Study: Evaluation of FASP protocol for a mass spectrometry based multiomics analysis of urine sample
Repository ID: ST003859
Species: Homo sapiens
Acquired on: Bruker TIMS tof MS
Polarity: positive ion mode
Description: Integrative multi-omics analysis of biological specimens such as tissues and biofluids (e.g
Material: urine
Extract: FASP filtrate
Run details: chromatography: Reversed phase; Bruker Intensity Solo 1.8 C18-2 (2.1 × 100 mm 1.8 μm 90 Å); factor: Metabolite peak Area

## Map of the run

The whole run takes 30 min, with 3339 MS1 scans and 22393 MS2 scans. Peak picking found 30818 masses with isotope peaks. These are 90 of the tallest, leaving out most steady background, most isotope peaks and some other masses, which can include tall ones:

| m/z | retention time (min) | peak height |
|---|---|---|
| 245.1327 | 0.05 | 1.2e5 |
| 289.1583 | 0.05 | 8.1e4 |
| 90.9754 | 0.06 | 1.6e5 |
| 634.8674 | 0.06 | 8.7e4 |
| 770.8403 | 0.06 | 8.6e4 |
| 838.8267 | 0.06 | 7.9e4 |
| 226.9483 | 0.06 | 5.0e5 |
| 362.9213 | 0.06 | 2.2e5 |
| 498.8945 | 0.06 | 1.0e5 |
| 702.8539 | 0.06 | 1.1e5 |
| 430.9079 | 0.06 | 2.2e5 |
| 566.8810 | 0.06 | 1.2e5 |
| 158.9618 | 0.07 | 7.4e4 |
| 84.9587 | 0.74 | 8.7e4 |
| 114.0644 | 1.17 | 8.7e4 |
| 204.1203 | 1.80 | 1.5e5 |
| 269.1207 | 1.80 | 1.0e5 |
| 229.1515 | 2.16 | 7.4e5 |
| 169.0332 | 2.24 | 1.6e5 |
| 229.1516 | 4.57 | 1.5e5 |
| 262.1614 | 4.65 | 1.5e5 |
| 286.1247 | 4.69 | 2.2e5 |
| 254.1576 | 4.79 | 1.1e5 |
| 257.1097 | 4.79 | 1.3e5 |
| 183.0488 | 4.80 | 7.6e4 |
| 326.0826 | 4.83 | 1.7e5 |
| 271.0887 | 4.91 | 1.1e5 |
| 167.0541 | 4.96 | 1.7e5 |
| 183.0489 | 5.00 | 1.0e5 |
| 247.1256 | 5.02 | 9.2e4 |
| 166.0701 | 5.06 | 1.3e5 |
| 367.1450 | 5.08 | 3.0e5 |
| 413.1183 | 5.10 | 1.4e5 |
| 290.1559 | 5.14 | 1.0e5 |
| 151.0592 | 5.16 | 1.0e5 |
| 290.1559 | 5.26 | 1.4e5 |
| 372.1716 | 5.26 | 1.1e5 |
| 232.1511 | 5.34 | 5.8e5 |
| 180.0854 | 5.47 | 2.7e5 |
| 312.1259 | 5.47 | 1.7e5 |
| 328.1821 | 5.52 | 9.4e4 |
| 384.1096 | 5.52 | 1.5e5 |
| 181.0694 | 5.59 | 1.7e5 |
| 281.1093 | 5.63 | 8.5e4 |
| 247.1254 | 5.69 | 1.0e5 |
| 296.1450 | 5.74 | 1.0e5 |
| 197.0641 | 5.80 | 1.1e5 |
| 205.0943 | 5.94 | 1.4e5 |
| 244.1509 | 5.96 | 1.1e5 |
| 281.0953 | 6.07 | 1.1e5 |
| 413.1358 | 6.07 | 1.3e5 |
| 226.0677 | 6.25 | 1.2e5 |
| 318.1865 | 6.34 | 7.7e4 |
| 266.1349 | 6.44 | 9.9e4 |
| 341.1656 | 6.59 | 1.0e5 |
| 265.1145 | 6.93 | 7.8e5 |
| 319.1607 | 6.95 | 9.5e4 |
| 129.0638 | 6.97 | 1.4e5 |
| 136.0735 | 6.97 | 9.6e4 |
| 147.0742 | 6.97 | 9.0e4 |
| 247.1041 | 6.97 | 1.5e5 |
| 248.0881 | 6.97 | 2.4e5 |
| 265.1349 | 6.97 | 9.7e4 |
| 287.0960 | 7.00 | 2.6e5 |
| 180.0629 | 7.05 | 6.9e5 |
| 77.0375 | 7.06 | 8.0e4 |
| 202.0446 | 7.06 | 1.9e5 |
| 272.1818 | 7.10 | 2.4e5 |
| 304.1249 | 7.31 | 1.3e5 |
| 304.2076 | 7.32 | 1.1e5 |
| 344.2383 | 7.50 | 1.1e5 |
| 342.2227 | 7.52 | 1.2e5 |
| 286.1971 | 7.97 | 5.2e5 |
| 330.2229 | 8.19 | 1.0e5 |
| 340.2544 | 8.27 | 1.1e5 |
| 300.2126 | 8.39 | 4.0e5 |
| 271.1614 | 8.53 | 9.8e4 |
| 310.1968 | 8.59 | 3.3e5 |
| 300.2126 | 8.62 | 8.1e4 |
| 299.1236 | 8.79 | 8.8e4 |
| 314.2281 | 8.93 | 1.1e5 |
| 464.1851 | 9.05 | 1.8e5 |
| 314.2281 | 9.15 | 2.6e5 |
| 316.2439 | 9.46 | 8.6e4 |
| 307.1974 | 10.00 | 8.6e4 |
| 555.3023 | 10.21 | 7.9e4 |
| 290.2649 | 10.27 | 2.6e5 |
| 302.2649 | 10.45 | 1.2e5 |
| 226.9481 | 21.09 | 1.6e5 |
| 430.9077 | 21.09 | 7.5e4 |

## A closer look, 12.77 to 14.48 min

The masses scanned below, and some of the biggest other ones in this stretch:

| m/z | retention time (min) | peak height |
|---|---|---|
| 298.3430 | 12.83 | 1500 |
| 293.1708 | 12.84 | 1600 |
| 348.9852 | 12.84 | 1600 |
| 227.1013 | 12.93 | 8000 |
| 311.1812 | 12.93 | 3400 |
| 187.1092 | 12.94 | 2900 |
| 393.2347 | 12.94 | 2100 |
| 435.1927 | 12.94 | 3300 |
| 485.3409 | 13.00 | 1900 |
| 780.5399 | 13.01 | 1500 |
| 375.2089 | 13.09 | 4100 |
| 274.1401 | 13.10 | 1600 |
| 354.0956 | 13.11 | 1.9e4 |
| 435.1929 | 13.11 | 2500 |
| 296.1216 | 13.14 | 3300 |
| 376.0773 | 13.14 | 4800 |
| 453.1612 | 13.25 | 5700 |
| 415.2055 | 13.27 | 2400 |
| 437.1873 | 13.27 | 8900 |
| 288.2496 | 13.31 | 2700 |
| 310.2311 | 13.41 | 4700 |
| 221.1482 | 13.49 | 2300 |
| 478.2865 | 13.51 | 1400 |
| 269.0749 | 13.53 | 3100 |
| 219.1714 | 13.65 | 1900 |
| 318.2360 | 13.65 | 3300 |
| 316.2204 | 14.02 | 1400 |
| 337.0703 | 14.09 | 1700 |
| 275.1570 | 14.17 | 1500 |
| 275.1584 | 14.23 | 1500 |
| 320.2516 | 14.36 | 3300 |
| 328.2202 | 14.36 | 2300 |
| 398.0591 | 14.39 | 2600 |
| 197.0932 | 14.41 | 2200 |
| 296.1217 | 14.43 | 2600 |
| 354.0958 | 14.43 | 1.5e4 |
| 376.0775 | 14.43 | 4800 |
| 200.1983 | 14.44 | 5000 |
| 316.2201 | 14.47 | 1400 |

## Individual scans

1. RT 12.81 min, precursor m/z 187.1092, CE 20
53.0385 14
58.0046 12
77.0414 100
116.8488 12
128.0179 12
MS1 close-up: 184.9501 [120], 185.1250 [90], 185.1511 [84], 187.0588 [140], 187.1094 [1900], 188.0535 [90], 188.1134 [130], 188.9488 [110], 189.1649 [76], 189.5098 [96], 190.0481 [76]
The ion is C13H15O+. A better scan would help confirm this. Much of the strong signal is not assigned to this ion.

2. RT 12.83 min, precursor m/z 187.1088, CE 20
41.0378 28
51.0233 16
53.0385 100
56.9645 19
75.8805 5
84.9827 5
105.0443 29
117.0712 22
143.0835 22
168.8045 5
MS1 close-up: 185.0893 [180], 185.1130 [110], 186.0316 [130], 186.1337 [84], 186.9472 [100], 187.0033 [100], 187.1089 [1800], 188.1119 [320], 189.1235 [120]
Ion C13H15O+, likely [M+H]+ of C13H14O; structure open. A better scan would help confirm this. (p = 0.74).
Possible structures (probability):
- 3-Hexenyl benzoate, CCC=CCCOC(=O)c1ccccc1 as [M+H-H2O]+: 5%
- tetracyclo[6.2.1.13,6.02,7]dodeca-4,9-diene-4-carbaldehyde, O=CC1=CC2CC1C1C3C=CC(C3)C21 as [M+H]+: 5%
- di(cyclohexa-2,4-dien-1-yl)methanone, O=C(C1C=CC=CC1)C1C=CC=CC1 as [M+H]+: 3%
- something else: 87%
Assigned peaks:
- 41.0378 C3H5+
- 51.0233 C4H3+
- 53.0385 C4H5+
- 117.0712 C9H9+ (loss of C4H6O)
- 143.0835 C11H11+ (loss of C2H4O)

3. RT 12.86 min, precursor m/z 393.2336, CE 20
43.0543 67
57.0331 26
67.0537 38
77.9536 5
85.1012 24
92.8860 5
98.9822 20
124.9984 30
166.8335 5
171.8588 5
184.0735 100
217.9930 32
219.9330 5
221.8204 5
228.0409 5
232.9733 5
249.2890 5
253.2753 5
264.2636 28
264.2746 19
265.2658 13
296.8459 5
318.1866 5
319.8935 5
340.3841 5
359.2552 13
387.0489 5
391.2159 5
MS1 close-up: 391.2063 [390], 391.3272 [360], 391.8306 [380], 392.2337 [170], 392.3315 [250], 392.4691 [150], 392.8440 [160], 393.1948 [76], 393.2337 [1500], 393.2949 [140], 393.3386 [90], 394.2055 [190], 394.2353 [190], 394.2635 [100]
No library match. No formula scored well. By mass alone: 85.1012 C6H13+, 57.0331 C3H5O+, 43.0543 C3H7+.

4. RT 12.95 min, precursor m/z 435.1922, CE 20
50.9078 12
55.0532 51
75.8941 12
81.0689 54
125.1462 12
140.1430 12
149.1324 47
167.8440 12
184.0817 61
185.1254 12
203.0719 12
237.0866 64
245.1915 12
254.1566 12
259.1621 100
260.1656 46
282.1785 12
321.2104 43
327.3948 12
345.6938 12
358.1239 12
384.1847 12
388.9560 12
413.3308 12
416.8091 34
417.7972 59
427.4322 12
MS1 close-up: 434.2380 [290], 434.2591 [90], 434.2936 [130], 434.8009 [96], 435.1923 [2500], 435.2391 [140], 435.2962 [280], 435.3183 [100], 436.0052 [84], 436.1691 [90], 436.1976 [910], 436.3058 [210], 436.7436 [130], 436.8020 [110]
Best ion formula, uncertain: C21H32NaO8+. A better scan would help confirm this. Much of the strong signal is not assigned to this ion.

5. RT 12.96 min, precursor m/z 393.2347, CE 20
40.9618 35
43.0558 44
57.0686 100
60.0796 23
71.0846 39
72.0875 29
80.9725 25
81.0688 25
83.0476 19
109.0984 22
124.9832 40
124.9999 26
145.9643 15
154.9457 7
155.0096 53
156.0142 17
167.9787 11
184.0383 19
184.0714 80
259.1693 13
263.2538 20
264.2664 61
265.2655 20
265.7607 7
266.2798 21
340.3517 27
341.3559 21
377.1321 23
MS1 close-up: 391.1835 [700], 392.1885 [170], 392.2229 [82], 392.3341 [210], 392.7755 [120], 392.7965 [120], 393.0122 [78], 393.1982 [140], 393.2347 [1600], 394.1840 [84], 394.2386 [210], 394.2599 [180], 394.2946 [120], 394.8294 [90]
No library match. No formula scored well. By mass alone: 71.0846 C5H11+, 60.0796 C3H10N+, 57.0686 C4H9+, 43.0558 C3H7+.

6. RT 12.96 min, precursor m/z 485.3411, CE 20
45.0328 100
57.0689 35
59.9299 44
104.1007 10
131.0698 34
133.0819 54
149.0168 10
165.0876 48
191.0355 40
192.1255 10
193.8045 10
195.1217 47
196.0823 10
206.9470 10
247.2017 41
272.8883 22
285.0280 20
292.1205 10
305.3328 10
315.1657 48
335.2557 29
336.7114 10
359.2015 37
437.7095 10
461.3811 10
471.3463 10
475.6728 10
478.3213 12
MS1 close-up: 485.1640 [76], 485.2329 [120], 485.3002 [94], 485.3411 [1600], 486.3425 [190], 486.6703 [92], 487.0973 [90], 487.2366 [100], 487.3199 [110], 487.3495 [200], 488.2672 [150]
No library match. No formula scored well. By mass alone: 57.0689 C4H9+, 45.0328 C2H5O+.

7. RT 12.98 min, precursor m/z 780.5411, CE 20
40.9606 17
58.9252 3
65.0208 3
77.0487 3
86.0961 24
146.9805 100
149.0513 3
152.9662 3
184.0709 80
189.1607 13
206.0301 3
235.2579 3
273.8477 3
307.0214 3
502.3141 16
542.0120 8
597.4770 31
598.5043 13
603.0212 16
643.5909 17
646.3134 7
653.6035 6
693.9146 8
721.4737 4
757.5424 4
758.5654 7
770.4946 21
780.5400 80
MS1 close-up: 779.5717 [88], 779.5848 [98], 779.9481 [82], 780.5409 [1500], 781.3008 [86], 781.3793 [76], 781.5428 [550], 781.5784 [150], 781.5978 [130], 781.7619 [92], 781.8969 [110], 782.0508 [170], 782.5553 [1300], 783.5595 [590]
Likely the lipid PC 34:2 (C42H80NO8P, [M+Na]+). This ion alone may not settle the call. (p = 0.84).
Assigned peaks:
- 86.0961 C5H12N+
- 146.9805 C2H5NaO4P+
- 780.5400 C42H80NNaO8P+ (precursor)

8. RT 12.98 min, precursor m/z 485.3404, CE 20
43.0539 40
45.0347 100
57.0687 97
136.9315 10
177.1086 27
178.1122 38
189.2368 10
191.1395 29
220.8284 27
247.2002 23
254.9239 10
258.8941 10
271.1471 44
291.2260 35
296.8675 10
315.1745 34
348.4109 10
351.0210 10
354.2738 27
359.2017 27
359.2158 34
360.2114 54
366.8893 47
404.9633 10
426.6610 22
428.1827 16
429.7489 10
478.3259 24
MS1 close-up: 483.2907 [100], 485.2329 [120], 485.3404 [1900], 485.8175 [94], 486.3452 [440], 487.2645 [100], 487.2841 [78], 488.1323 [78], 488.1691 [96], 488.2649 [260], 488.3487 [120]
Best ion formula, uncertain: C27H49O7+. A better scan would help confirm this. Much of the strong signal is not assigned to this ion.

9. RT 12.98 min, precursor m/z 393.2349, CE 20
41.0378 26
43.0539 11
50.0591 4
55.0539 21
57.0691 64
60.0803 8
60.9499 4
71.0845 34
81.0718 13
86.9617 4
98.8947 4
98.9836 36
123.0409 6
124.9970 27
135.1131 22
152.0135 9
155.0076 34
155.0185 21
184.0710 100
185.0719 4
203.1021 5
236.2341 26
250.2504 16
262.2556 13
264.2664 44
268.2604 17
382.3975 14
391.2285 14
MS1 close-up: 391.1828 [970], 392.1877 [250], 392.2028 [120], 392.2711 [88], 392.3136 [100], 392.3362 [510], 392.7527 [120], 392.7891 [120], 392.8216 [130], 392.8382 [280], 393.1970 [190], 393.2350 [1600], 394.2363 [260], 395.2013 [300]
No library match. No formula scored well. By mass alone: 71.0845 C5H11+, 60.0803 C3H10N+, 57.0691 C4H9+, 55.0539 C4H7+, 43.0539 C3H7+, 41.0378 C3H5+.

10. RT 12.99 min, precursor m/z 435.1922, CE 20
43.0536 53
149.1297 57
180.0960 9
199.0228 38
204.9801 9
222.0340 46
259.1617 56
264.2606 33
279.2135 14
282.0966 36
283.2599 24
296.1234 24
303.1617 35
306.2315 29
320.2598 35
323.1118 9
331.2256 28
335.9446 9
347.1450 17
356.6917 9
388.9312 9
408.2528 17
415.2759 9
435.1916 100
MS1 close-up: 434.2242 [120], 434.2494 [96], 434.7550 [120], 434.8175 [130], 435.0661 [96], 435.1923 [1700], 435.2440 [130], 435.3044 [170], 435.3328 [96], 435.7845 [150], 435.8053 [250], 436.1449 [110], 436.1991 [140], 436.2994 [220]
Best ion formula, uncertain: C21H32NaO8+. A better scan would help confirm this.

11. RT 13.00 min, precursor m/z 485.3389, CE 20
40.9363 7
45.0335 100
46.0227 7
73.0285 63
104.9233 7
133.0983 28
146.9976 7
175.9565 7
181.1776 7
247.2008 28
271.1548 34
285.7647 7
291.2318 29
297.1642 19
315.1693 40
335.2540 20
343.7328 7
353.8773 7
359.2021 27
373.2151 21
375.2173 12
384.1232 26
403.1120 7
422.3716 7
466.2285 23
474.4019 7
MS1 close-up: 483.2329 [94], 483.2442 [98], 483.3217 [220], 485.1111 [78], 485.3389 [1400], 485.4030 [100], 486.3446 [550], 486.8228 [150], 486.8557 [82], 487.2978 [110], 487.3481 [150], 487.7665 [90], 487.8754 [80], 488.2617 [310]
Best ion formula, uncertain: C27H49O7+. A better scan would help confirm this. (p = 0.76).
Assigned peaks:
- 45.0335 C2H5O+
- 73.0285 C3H5O2+
- 271.1548 C14H23O5+
- 291.2318 C19H31O2+
- 335.2540 C21H35O3+
- 359.2021 C18H31O7+

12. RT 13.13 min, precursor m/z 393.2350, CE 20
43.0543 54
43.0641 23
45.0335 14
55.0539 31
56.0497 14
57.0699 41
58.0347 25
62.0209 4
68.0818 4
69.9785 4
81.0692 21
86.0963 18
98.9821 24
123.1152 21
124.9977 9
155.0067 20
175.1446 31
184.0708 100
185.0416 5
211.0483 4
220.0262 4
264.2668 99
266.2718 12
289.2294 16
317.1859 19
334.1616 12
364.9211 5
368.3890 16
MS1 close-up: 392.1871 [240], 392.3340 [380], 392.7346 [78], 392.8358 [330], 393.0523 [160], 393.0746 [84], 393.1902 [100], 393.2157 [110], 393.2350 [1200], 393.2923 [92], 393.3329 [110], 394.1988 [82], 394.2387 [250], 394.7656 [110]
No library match. No formula scored well. By mass alone: 86.0963 C5H12N+, 57.0699 C4H9+, 56.0497 C3H6N+, 55.0539 C4H7+, 45.0335 C2H5O+, 43.0543 C3H7+. The spectrum may be mixed.

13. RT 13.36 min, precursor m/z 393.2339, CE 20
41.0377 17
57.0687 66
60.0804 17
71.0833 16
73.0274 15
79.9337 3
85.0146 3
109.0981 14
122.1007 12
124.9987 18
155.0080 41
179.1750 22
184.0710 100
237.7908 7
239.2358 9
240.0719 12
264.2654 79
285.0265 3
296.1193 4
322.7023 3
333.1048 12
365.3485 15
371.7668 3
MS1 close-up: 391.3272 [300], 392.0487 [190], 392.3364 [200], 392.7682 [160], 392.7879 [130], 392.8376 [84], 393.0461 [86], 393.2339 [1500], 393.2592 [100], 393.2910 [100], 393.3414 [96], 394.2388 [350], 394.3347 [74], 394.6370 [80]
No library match. No formula scored well. By mass alone: 73.0274 C3H5O2+, 71.0833 C5H11+, 60.0804 C3H10N+, 57.0687 C4H9+, 41.0377 C3H5+.

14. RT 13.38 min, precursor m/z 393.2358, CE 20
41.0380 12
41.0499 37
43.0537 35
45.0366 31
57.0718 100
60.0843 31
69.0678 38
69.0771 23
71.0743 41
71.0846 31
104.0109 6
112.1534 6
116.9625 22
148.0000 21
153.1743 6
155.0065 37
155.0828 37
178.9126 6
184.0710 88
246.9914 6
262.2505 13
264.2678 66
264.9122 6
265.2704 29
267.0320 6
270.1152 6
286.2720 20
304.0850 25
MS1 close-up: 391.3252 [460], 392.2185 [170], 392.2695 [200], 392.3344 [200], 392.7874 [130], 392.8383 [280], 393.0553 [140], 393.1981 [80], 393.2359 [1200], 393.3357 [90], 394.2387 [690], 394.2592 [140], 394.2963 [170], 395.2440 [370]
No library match. No formula scored well. By mass alone: 71.0846 C5H11+, 69.0678 C5H9+, 43.0537 C3H7+, 41.0380 C3H5+.

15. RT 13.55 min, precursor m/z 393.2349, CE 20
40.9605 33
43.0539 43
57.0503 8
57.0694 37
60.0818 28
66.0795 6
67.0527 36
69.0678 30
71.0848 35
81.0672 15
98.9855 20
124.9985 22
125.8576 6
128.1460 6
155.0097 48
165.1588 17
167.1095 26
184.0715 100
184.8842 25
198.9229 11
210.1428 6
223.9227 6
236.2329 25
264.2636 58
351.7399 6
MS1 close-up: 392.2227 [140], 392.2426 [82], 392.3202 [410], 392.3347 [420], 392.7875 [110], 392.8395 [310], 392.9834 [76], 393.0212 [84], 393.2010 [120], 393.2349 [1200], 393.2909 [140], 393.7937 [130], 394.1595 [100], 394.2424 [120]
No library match. No formula scored well. By mass alone: 71.0848 C5H11+, 69.0678 C5H9+, 60.0818 C3H10N+, 57.0694 C4H9+, 43.0539 C3H7+.

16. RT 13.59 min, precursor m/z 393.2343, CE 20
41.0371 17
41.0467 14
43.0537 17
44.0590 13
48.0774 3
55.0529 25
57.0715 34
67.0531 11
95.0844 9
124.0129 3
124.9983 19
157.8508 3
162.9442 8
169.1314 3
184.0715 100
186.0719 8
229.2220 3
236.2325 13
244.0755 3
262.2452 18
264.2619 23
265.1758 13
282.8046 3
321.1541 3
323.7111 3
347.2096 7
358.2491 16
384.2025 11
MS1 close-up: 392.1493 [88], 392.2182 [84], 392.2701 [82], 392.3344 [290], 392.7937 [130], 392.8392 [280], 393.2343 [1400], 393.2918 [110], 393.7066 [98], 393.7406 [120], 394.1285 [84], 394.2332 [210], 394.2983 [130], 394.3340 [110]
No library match. No formula scored well. By mass alone: 55.0529 C4H7+, 43.0537 C3H7+, 41.0371 C3H5+.

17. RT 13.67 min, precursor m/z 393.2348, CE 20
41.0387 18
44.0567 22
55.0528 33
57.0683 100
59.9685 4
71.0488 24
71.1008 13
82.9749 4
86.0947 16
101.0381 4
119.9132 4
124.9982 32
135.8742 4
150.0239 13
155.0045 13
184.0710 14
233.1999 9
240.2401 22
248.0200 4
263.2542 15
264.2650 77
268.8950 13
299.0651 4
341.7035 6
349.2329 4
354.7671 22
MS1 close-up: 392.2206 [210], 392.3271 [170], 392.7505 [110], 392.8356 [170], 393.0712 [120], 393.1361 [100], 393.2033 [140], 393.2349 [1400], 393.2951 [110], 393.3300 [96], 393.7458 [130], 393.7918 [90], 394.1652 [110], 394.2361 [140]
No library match. No formula scored well. By mass alone: 86.0947 C5H12N+, 57.0683 C4H9+, 55.0528 C4H7+, 41.0387 C3H5+.

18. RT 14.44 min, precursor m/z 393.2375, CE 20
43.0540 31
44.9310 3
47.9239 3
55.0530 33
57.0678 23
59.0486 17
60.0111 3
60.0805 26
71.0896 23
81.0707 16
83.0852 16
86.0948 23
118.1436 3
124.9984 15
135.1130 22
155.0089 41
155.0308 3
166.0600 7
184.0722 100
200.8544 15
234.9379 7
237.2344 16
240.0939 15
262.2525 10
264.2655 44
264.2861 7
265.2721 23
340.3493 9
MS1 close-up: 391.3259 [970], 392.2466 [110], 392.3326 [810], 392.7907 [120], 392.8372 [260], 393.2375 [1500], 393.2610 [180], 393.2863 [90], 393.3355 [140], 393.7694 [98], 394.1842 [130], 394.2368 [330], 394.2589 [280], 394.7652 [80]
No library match. No formula scored well. By mass alone: 86.0948 C5H12N+, 83.0852 C6H11+, 81.0707 C6H9+, 60.0805 C3H10N+, 59.0486 C3H7O+, 57.0678 C4H9+, 55.0530 C4H7+, 43.0540 C3H7+.

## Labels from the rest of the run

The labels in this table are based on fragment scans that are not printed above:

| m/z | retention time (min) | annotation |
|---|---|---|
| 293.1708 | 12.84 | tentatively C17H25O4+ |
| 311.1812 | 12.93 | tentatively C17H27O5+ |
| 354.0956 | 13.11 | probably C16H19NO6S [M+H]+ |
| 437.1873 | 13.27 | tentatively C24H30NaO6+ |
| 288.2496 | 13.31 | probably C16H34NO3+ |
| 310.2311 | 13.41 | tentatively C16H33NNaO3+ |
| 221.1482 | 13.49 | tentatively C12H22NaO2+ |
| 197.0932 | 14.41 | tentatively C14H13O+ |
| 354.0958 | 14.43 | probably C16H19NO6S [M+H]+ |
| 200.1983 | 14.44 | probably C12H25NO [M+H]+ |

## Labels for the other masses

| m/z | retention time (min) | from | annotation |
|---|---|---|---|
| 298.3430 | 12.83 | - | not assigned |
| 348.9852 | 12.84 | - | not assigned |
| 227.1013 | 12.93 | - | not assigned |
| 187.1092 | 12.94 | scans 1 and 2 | probably C13H14O [M+H]+ |
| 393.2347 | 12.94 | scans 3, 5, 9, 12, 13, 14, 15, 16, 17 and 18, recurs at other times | not assigned (perhaps background, or a peak's tail) |
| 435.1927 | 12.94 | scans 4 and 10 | tentatively C21H32NaO8+ (the spectrum may be mixed) |
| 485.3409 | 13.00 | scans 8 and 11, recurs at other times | tentatively C27H49O7+ (the spectrum may be mixed) (perhaps background, or a peak's tail) |
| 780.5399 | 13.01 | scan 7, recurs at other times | likely PC 34:2, C42H80NO8P [M+Na]+ (perhaps background, or a peak's tail) |
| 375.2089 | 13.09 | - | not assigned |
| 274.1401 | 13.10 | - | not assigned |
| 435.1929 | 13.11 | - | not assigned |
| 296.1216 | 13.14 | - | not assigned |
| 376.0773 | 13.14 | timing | probably [M+Na]+ of the molecule that gives 354.0956 (C16H19NO6S) |
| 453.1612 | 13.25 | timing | probably [M+K]+ of the molecule that gives 437.1873 (tentatively C24H30O6) |
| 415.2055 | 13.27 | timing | probably [M+H]+ of the molecule that gives 437.1873 (tentatively C24H30O6) |
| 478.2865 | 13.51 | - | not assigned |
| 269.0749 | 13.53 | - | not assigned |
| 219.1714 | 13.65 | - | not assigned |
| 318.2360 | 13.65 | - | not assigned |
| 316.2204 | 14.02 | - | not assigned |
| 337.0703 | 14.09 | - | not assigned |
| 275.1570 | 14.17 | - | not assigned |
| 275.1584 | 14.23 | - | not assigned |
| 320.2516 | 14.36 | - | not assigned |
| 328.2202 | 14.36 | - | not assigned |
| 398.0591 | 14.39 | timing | probably [M+2Na-H]+ of the molecule that gives 354.0958 (C16H19NO6S) |
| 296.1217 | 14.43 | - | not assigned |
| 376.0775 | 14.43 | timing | probably [M+Na]+ of the molecule that gives 354.0958 (C16H19NO6S) |
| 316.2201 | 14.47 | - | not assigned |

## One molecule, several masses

- At 13.11 min, 2 masses probably come from one molecule, C16H19NO6S: 354.0956 [M+H]+ and 376.0773 [M+Na]+.
- At 13.27 min, 3 masses probably come from one molecule, C24H30O6: 437.1873 [M+Na]+, 415.2055 [M+H]+ and 453.1612 [M+K]+.
- At 14.43 min, 3 masses probably come from one molecule, C16H19NO6S: 354.0958 [M+H]+, 376.0775 [M+Na]+ and 398.0591 [M+2Na-H]+.